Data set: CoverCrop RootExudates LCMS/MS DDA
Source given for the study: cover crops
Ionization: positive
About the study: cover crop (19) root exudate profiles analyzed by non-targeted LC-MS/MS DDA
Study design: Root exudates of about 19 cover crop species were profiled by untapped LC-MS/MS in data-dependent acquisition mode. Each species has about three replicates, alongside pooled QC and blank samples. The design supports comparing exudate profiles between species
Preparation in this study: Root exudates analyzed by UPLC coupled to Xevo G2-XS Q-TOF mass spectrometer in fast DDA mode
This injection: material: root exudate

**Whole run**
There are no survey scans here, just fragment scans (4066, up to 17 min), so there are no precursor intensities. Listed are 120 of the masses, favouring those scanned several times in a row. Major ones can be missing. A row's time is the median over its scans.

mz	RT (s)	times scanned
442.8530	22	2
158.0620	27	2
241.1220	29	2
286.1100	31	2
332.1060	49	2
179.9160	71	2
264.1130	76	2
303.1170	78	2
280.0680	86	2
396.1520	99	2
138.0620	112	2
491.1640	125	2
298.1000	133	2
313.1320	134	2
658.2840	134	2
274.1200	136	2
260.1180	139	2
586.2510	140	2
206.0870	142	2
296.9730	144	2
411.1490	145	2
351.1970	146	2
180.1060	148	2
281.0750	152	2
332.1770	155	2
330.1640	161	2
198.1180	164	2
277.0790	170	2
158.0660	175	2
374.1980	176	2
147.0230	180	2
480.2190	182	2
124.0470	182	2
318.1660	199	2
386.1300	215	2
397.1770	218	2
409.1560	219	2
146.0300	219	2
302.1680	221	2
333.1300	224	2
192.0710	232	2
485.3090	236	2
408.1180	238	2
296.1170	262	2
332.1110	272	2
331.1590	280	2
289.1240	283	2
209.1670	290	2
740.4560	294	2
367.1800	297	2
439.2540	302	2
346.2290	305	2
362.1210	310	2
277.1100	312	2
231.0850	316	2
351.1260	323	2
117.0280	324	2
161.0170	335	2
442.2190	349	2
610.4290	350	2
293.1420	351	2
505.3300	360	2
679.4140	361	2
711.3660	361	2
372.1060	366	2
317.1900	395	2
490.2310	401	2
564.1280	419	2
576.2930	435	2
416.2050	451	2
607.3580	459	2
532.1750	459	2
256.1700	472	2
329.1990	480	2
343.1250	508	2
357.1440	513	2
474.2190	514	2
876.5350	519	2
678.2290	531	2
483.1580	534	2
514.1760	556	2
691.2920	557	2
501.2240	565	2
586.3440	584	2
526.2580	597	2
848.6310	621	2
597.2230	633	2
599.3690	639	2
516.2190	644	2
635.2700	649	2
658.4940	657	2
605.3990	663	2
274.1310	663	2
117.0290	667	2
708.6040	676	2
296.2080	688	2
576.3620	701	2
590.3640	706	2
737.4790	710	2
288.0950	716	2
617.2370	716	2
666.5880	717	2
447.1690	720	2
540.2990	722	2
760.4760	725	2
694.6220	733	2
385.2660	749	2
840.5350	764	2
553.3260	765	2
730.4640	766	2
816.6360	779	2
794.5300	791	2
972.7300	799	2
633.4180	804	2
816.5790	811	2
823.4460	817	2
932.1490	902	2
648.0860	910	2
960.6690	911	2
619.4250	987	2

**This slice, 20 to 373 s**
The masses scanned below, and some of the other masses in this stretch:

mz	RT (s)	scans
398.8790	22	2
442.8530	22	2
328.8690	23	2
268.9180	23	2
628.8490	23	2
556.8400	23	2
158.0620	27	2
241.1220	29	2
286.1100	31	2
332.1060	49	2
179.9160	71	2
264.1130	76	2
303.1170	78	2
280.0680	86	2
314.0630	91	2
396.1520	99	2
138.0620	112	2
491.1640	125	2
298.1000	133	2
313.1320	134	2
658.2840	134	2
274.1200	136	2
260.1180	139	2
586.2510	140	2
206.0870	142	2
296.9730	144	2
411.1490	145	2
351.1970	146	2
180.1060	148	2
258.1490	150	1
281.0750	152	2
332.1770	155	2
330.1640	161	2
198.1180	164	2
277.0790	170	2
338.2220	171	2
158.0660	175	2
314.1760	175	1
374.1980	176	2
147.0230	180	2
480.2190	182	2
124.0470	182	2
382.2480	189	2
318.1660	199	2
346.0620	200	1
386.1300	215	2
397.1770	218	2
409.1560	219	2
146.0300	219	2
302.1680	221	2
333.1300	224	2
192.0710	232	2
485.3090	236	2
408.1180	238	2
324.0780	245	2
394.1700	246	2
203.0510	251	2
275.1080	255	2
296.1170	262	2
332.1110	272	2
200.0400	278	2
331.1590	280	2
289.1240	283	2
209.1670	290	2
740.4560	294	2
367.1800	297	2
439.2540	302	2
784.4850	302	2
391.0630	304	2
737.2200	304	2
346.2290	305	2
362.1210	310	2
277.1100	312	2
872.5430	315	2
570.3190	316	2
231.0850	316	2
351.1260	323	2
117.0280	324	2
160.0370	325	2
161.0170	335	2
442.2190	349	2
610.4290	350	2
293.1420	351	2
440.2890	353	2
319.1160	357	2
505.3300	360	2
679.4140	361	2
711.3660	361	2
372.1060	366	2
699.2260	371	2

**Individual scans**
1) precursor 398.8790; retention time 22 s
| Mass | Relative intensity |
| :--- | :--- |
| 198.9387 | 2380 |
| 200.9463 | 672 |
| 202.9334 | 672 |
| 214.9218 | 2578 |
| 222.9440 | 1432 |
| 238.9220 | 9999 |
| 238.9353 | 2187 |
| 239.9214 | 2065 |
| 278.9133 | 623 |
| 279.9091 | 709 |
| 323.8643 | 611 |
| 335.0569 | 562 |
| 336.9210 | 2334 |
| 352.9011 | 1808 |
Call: Reads as inorganic or metal-containing ion. Estimated probability 0.65.

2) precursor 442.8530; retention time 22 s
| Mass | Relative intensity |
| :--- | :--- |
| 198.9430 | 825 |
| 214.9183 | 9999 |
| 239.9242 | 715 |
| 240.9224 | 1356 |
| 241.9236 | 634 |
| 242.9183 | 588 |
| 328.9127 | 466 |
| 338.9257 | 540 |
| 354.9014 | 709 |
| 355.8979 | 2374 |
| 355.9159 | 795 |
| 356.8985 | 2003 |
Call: Reads as inorganic or metal-containing ion. Estimated probability 0.80.

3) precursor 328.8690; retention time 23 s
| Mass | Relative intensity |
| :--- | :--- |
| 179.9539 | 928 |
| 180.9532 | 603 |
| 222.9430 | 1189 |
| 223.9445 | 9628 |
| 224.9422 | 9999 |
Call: Reads as inorganic or metal-containing ion. Estimated probability 0.80.

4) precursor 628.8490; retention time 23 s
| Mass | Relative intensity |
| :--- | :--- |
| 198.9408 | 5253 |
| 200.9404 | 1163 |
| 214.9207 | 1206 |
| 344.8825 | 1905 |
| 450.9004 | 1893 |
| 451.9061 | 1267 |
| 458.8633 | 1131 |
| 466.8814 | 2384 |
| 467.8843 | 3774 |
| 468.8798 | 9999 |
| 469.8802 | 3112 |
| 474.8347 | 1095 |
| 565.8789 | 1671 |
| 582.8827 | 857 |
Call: Reads as inorganic or metal-containing ion. Estimated probability 0.65.

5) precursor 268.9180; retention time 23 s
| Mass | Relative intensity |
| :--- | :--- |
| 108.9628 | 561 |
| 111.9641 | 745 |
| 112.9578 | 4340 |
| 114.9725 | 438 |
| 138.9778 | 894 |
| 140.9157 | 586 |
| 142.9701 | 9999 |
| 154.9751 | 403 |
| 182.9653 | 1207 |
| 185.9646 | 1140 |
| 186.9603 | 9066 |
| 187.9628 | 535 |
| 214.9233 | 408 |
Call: Reads as inorganic or metal-containing ion. Estimated probability 0.80.

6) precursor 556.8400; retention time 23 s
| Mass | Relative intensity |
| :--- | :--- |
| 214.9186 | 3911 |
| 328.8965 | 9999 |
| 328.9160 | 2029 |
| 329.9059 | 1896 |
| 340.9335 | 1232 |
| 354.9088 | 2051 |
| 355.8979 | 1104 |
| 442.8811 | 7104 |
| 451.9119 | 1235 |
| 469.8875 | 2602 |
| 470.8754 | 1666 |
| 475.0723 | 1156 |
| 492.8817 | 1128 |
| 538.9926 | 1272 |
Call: Reads as inorganic or metal-containing ion. Estimated probability 0.80.

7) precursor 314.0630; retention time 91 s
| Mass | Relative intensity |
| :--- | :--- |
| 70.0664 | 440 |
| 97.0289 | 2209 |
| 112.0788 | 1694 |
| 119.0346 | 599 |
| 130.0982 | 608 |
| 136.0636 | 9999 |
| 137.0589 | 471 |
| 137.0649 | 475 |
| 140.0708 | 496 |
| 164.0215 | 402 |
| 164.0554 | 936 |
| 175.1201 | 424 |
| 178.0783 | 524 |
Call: Best ion formula, uncertain: C10H13N5O5P+.

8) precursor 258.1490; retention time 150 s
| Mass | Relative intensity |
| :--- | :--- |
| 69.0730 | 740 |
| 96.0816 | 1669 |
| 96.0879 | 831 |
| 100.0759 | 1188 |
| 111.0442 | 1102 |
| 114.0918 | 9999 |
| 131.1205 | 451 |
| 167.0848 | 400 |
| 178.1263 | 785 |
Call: Best ion formula, uncertain: C16H20NO2+. Estimated probability 0.57.
Peaks:
  m/z 167.0848 C13H11+
  m/z 114.0918 C6H12NO+
  m/z 111.0442 C6H7O2+
  m/z 100.0759 C5H10NO+
  m/z 96.0816 C6H10N+

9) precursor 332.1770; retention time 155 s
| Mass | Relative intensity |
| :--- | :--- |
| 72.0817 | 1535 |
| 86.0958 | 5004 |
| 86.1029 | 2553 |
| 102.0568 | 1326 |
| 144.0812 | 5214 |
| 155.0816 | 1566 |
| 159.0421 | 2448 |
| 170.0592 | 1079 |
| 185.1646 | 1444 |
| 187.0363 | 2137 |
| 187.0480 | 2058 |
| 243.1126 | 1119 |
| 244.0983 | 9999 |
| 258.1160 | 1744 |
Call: Best ion formula, uncertain: C21H22N3O+. Estimated probability 0.57.
Candidates for C21H21N3O [M+H]+, with the chance of each:
  CCCN1C(=O)C2(NCCc3c2[nH]c2ccccc32)c2ccccc21 38%
  not listed 62%
Peaks:
  m/z 170.0592 C11H8NO+
  m/z 144.0812 C10H10N+
  m/z 86.0958 C5H12N+
  m/z 72.0817 C4H10N+

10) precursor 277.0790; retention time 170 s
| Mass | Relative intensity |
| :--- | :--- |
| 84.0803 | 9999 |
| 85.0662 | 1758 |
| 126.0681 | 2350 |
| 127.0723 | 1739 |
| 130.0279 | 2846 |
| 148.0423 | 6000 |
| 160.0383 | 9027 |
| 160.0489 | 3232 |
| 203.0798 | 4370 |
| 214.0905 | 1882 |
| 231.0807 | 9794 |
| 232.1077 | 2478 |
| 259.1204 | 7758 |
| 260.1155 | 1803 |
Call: Tentatively Flutamide, CC(C)C(=O)Nc1ccc([N+](=O)[O-])c(C(F)(F)F)c1 (C11H11F3N2O3, [M+H]+). Estimated probability 0.62.
Peaks:
  m/z 203.0798 C9H10F3N2+
  m/z 85.0662 C5H9O+
  m/z 84.0803 C5H10N+

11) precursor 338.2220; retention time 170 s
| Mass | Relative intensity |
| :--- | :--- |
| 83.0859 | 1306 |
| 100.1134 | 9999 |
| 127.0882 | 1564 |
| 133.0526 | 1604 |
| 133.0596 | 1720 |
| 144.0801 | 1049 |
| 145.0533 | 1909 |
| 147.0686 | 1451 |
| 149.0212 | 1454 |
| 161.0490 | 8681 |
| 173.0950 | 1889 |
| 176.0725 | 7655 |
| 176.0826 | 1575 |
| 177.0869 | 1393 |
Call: Best ion formula, uncertain: C21H28N3O+. Estimated probability 0.65.
Candidates for C21H27N3O [M+H]+, with the chance of each:
  Metodesnitazene, CCN(CC)CCn1c(Cc2ccc(OC)cc2)nc2ccccc21 50%
  not listed 50%
Peaks:
  m/z 176.0826 C9H10N3O+
  m/z 144.0801 C10H10N+
  m/z 127.0882 C6H11N2O+
  m/z 100.1134 C6H14N+
  m/z 83.0859 C6H11+

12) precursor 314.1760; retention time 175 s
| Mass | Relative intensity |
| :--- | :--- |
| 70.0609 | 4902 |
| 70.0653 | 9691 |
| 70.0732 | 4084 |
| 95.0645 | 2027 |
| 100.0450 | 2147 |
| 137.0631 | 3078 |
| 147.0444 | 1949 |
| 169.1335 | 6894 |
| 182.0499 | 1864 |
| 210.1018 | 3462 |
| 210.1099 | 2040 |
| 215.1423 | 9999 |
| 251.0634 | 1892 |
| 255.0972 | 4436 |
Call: Best ion formula, uncertain: C19H24NO3+. Much of the strong signal is not assigned to this ion.

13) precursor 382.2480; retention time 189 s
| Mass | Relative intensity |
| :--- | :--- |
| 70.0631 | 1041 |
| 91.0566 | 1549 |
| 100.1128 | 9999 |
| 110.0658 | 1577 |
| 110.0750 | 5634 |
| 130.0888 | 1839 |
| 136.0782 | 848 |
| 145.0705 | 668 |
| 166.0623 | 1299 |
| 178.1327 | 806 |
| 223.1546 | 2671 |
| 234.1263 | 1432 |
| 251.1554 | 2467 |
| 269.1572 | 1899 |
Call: Best ion formula, uncertain: C18H32N5O4+. This spectrum alone may not be enough to confirm it. Estimated probability 0.64.
Peaks:
  m/z 251.1554 C17H19N2+
  m/z 223.1546 C11H19N4O+
  m/z 178.1327 C10H16N3+
  m/z 145.0705 C4H9N4O2+
  m/z 100.1128 C6H14N+

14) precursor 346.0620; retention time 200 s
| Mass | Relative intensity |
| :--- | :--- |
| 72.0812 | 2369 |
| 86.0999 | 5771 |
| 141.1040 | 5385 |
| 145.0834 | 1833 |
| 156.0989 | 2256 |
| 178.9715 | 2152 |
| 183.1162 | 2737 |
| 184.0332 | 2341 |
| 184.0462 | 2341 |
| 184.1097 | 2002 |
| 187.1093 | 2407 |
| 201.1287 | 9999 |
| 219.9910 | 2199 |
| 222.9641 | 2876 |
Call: Best ion formula, uncertain: C11H16N5O4S2+. This spectrum alone may not be enough to confirm it.

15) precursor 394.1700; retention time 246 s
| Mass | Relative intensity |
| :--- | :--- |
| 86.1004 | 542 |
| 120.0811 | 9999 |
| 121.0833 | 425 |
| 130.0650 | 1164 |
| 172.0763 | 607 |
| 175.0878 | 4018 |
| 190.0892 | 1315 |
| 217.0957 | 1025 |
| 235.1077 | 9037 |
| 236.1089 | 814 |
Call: Best ion formula, uncertain: C17H24N5O6+. Estimated probability 0.67.
Peaks:
  m/z 235.1077 C12H15N2O3+
  m/z 175.0878 C10H11N2O+
  m/z 172.0763 C11H10NO+
  m/z 130.0650 C9H8N+
  m/z 120.0811 C8H10N+

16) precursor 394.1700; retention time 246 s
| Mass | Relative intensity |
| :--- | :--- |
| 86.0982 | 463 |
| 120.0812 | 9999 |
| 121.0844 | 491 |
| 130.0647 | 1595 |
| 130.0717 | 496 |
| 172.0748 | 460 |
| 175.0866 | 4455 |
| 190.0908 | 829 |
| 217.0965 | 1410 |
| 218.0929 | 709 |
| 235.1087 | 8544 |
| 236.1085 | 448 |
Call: Best ion formula, uncertain: C17H24N5O6+. Estimated probability 0.67.
Peaks:
  m/z 235.1087 C12H15N2O3+
  m/z 218.0929 C11H12N3O2+
  m/z 217.0965 C12H13N2O2+
  m/z 175.0866 C10H11N2O+
  m/z 172.0748 C11H10NO+
  m/z 130.0647 C9H8N+
  m/z 120.0812 C8H10N+

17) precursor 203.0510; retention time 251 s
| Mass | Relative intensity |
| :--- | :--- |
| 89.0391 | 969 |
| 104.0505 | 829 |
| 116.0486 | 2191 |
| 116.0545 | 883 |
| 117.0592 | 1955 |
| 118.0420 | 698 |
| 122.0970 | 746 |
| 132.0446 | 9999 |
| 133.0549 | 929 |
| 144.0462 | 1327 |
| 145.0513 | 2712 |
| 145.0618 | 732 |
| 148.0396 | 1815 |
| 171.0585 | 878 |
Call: Probably not a sample metabolite as such: calcium adduct ion, CaC9H11N2O+. Estimated probability 0.55.

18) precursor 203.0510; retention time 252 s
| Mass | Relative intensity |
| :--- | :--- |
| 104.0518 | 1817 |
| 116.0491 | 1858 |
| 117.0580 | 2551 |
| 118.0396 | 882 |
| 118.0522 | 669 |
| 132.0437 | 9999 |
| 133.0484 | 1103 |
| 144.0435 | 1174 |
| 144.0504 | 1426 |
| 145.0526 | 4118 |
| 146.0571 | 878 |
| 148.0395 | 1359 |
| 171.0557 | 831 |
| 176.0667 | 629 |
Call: Probably not a sample metabolite as such: calcium adduct ion, CaC9H11N2O+. Estimated probability 0.55.

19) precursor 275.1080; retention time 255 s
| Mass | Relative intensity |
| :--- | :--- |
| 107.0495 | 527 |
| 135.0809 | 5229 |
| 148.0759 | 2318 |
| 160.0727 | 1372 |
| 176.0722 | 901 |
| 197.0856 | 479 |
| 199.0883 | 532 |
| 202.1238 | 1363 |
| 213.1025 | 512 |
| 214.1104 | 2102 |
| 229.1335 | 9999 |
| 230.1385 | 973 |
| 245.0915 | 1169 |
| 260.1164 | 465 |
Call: Probably not a sample metabolite as such: calcium adduct ion, CaC13H19N2O2+. Estimated probability 0.57.

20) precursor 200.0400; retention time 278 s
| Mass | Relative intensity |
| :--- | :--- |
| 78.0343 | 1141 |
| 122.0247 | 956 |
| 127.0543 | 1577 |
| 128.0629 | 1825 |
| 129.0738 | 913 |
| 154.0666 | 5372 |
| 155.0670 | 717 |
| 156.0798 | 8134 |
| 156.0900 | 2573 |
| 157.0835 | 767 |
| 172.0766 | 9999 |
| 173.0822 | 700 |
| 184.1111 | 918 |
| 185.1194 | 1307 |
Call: Probably not a sample metabolite as such: calcium adduct ion, CaC5H12N4S+. Estimated probability 0.50.

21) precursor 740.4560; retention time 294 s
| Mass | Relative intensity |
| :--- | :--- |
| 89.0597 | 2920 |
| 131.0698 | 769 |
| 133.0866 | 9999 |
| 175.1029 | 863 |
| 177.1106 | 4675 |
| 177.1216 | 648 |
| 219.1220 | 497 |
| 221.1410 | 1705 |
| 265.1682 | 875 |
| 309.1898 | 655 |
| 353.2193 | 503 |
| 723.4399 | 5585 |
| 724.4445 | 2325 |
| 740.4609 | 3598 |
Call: Tentatively HO-PEG16-OH, OCCOCCOCCOCCOCCOCCOCCOCCOCCOCCOCCOCCOCCOCCOCCOCCO (C32H66O17, [M+NH4]+). Estimated probability 0.67. Likely class: Organooxygen compounds.
Candidates for C32H66O17 [M+NH4]+, with the chance of each:
  HO-PEG16-OH, OCCOCCOCCOCCOCCOCCOCCOCCOCCOCCOCCOCCOCCOCCOCCOCCO 67%
  not listed 33%
Peaks:
  m/z 740.4609 C32H70NO17+ (precursor)
  m/z 723.4399 C32H67O17+
  m/z 309.1898 C14H29O7+
  m/z 219.1220 C10H19O5+
  m/z 177.1106 C8H17O4+
  m/z 133.0866 C6H13O3+
  m/z 131.0698 C6H11O3+
  m/z 89.0597 C4H9O2+

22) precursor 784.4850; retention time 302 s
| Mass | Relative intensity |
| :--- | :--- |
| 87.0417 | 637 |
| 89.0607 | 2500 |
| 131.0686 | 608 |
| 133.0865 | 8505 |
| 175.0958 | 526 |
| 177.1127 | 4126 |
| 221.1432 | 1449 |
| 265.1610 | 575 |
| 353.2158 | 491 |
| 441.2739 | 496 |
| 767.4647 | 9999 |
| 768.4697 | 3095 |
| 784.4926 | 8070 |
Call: Likely HO-PEG17-OH, OCCOCCOCCOCCOCCOCCOCCOCCOCCOCCOCCOCCOCCOCCOCCOCCOCCO (C34H70O18, [M+NH4]+). Estimated probability 0.79. Likely class: Organooxygen compounds.
Candidates for C34H70O18 [M+NH4]+, with the chance of each:
  HO-PEG17-OH, OCCOCCOCCOCCOCCOCCOCCOCCOCCOCCOCCOCCOCCOCCOCCOCCOCCO 79%
  not listed 21%
Peaks:
  m/z 784.4926 C34H74NO18+ (precursor)
  m/z 767.4647 C34H71O18+
  m/z 353.2158 C16H33O8+ from *CCOCCOCCOCCOCCOCCOCCOCCO
  m/z 265.1610 C19H21O+
  m/z 177.1127 C8H17O4+ from *CCOCCOCCOCCO
  m/z 175.0958 C8H15O4+
  m/z 133.0865 C6H13O3+ from *CCOCCOCCO
  m/z 89.0607 C4H9O2+ from *CCOCCO

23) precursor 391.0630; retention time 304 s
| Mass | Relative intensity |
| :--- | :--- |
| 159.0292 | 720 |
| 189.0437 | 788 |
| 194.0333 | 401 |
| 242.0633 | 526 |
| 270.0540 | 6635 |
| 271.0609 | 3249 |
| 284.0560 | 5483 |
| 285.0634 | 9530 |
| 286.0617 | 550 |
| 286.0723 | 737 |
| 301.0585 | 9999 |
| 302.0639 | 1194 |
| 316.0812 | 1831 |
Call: Reads as metal adduct ion. Estimated probability 0.54.

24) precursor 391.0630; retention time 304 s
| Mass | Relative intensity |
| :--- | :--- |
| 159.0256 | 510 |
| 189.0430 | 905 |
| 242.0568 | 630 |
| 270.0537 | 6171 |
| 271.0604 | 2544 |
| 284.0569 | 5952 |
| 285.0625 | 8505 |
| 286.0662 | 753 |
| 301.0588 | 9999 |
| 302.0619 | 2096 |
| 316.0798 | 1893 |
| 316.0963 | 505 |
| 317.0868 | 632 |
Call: Reads as metal adduct ion. Estimated probability 0.54.

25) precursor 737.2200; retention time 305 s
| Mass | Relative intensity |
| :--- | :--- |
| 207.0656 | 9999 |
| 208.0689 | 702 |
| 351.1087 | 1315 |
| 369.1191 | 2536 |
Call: Likely formula C34H42O19 ([M+H-H2O]+, ion C34H41O18+). Estimated probability 0.95.
Candidates for C34H42O19 [M+H-H2O]+, with the chance of each:
  1,2-Disinapoylgentiobiose, COc1cc(C=CC(=O)OC2OC(COC3OC(CO)C(O)C(O)C3O)C(O)C(O)C2OC(=O)C=Cc2cc(OC)c(O)c(OC)c2)cc(OC)c1O 6%
  3',6-Disinapoylsucrose, COc1cc(C=CC(=O)OCC2OC(OC3(CO)OC(CO)C(O)C3OC(=O)C=Cc3cc(OC)c(O)c(OC)c3)C(O)C(O)C2O)cc(OC)c1O 6%
  COc1cc(C=CC(=O)OCC2OC(CO)(OC3OC(CO)C(O)C(OC(=O)C=Cc4cc(OC)c(O)c(OC)c4)C3O)C(O)C2O)cc(OC)c1O 3%
  not listed 85%
Peaks:
  m/z 369.1191 C17H21O9+
  m/z 351.1087 C17H19O8+
  m/z 207.0656 C11H11O4+

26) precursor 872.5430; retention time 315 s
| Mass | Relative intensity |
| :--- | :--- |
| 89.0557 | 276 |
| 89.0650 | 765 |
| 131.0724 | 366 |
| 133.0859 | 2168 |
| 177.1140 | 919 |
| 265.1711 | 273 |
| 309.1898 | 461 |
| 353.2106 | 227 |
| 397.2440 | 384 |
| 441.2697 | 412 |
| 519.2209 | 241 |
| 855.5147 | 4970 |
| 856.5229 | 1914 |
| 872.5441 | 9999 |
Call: Best ion formula, uncertain: C38H82NO20+. Estimated probability 0.72.
Candidates for C38H78O20 [M+NH4]+, with the chance of each:
  OCCOCCOCCOCCOCCOCCOCCOCCOCCOCCOCCOCCOCCOCCOCCOCCOCCOCCOCCO 41%
  not listed 59%
Peaks:
  m/z 872.5441 C38H82NO20+ (precursor)
  m/z 855.5147 C38H79O20+
  m/z 441.2697 C20H41O10+
  m/z 397.2440 C18H37O9+
  m/z 353.2106 C23H29O3+
  m/z 309.1898 C14H29O7+
  m/z 133.0859 C6H13O3+

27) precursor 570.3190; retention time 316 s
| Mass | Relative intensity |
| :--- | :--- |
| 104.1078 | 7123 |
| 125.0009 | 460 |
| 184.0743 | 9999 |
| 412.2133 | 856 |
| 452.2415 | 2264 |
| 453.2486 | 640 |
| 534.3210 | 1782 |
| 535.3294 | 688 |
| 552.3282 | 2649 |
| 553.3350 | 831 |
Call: Likely formula C29H48NO8P ([M+H]+, ion C29H49NO8P+). Estimated probability 0.89.
Peaks:
  m/z 412.2133 C17H35NO8P+
  m/z 125.0009 C2H6O4P+
  m/z 104.1078 C5H14NO+

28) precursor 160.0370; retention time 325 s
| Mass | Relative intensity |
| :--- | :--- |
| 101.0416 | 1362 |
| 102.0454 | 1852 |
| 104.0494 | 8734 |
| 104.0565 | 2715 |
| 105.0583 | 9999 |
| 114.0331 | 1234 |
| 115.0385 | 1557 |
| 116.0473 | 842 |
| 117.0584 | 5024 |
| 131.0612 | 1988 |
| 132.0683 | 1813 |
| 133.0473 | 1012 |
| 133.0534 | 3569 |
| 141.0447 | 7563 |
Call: Best ion formula, uncertain: C7H7NNaO2+. This spectrum alone may not be enough to confirm it.

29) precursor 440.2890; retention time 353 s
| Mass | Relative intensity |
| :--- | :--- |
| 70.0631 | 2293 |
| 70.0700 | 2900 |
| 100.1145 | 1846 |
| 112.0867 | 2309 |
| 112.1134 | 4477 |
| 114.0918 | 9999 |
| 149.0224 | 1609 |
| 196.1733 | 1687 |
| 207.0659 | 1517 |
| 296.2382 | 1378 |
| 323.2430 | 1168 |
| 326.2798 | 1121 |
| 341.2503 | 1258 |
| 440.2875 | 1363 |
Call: Best ion formula, uncertain: C26H38N3O3+. Estimated probability 0.55.
Candidates for C26H37N3O3 [M+H]+, with the chance of each:
  MN-25, COc1cccc2c(C(=O)NC3C4(C)CCC(C4)C3(C)C)cn(CCN3CCOCC3)c12 47%
  not listed 53%
Peaks:
  m/z 440.2875 C26H38N3O3+ (precursor)
  m/z 341.2503 C23H33O2+
  m/z 296.2382 C21H30N+
  m/z 149.0224 C8H5O3+
  m/z 114.0918 C6H12NO+
  m/z 112.1134 C7H14N+
  m/z 112.0867 C5H10N3+

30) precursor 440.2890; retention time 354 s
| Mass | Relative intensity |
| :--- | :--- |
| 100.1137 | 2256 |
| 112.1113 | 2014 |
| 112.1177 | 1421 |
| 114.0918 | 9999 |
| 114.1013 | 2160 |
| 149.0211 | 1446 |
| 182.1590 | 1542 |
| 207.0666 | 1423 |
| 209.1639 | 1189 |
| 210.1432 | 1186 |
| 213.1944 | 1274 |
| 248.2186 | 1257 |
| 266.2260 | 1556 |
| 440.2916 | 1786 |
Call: Tentatively MN-25, COc1cccc2c(C(=O)NC3C4(C)CCC(C4)C3(C)C)cn(CCN3CCOCC3)c12 (C26H37N3O3, [M+H]+). Estimated probability 0.51.
Candidates for C26H37N3O3 [M+H]+, with the chance of each:
  MN-25, COc1cccc2c(C(=O)NC3C4(C)CCC(C4)C3(C)C)cn(CCN3CCOCC3)c12 51%
  not listed 49%
Peaks:
  m/z 440.2916 C26H38N3O3+ (precursor)
  m/z 213.1944 C12H25N2O+
  m/z 209.1639 C12H21N2O+
  m/z 114.1013 C5H12N3+
  m/z 114.0918 C6H12NO+
  m/z 112.1113 C7H14N+

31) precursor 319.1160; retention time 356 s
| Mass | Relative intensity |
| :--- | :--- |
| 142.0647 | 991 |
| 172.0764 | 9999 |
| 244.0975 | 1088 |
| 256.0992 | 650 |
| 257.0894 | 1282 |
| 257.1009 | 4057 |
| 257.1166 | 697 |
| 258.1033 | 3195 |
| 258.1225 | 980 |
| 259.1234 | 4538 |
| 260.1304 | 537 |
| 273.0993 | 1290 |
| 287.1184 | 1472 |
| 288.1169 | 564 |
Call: Probably not a sample metabolite as such: calcium adduct ion, CaC14H24O4Na+. Estimated probability 0.62.

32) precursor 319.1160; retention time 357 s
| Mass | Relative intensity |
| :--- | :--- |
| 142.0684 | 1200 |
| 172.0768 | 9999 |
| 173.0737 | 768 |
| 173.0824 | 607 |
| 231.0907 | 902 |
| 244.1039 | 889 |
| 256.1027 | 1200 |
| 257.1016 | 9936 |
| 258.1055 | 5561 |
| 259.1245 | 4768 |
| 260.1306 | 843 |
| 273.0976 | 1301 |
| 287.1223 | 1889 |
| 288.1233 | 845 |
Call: Probably not a sample metabolite as such: calcium adduct ion, CaC14H24O4Na+. Estimated probability 0.62.

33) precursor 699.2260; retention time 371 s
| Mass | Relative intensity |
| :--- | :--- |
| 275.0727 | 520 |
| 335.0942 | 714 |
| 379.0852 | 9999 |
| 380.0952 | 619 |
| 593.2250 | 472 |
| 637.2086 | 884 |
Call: Best ion formula, uncertain: C33H40NaO15+. Estimated probability 0.59.

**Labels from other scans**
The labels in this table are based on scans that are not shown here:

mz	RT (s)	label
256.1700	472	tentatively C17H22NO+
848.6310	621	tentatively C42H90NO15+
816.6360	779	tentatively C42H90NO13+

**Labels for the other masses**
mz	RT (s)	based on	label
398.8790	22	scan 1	probably an inorganic or metal-containing ion
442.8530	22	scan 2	probably an inorganic or metal-containing ion
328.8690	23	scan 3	probably an inorganic or metal-containing ion
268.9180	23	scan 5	probably an inorganic or metal-containing ion
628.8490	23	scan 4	probably an inorganic or metal-containing ion
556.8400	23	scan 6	probably an inorganic or metal-containing ion
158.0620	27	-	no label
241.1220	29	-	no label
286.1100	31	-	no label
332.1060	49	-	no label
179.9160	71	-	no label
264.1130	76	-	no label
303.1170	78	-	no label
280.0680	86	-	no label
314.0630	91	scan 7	tentatively C10H13N5O5P+
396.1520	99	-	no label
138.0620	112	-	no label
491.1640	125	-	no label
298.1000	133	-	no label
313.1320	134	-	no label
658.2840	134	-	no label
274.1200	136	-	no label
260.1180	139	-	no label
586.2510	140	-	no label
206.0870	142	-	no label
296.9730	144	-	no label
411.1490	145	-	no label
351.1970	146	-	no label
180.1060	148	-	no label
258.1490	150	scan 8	tentatively C16H20NO2+
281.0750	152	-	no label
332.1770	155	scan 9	tentatively C21H22N3O+
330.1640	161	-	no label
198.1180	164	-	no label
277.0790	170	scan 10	tentatively Flutamide, C11H11F3N2O3 [M+H]+
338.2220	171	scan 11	tentatively C21H28N3O+
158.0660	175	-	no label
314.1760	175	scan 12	tentatively C19H24NO3+ (the spectrum may be mixed)
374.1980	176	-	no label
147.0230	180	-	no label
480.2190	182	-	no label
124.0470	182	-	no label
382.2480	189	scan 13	tentatively C18H32N5O4+
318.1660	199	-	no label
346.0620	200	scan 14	tentatively C11H16N5O4S2+
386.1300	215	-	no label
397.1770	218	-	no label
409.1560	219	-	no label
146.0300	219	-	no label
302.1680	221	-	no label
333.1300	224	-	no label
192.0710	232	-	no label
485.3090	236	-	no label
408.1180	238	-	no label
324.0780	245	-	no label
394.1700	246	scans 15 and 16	tentatively C17H24N5O6+
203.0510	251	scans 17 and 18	probably a calcium adduct ion
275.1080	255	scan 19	probably a calcium adduct ion
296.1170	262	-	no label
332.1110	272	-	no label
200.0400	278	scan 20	probably a calcium adduct ion
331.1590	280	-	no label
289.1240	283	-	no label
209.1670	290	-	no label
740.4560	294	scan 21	tentatively HO-PEG16-OH, C32H66O17 [M+NH4]+, usually a lab contaminant
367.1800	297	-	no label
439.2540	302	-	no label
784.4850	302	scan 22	likely HO-PEG17-OH, C34H70O18 [M+NH4]+, usually a lab contaminant
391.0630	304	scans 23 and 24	probably a metal adduct ion
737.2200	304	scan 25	probably C34H42O19 [M+H-H2O]+
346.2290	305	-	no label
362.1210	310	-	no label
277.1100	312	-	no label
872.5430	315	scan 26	tentatively C38H82NO20+
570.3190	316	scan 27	probably C29H48NO8P [M+H]+
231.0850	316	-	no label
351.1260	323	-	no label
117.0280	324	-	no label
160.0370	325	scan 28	tentatively C7H7NNaO2+
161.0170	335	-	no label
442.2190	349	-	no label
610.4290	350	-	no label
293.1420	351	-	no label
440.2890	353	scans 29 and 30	tentatively MN-25, C26H37N3O3 [M+H]+
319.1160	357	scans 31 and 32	probably a calcium adduct ion
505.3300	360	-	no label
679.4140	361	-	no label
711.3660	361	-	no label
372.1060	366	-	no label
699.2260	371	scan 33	tentatively C33H40NaO15+
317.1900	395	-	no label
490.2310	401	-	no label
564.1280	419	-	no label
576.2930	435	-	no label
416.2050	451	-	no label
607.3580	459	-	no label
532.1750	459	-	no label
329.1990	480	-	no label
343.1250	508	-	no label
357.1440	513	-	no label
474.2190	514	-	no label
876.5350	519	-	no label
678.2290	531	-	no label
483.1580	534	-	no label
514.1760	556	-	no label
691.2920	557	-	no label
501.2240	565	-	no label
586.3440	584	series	probably a PEG-type polymer or detergent, in a series with steps of C2H4O
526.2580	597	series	probably a PEG-type polymer or detergent, in a series with steps of C2H4O
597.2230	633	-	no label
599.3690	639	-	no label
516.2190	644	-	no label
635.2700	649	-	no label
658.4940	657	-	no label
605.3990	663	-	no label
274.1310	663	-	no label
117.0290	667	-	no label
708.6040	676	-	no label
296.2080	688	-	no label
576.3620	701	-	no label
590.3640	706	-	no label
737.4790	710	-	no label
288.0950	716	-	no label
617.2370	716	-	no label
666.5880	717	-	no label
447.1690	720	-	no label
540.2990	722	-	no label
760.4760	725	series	probably a PEG-type polymer or detergent, in a series with steps of C2H4O
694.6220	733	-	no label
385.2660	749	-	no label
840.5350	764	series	probably a PEG-type polymer or detergent, in a series with steps of C2H4O
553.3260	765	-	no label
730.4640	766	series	probably a PEG-type polymer or detergent, in a series with steps of C2H4O
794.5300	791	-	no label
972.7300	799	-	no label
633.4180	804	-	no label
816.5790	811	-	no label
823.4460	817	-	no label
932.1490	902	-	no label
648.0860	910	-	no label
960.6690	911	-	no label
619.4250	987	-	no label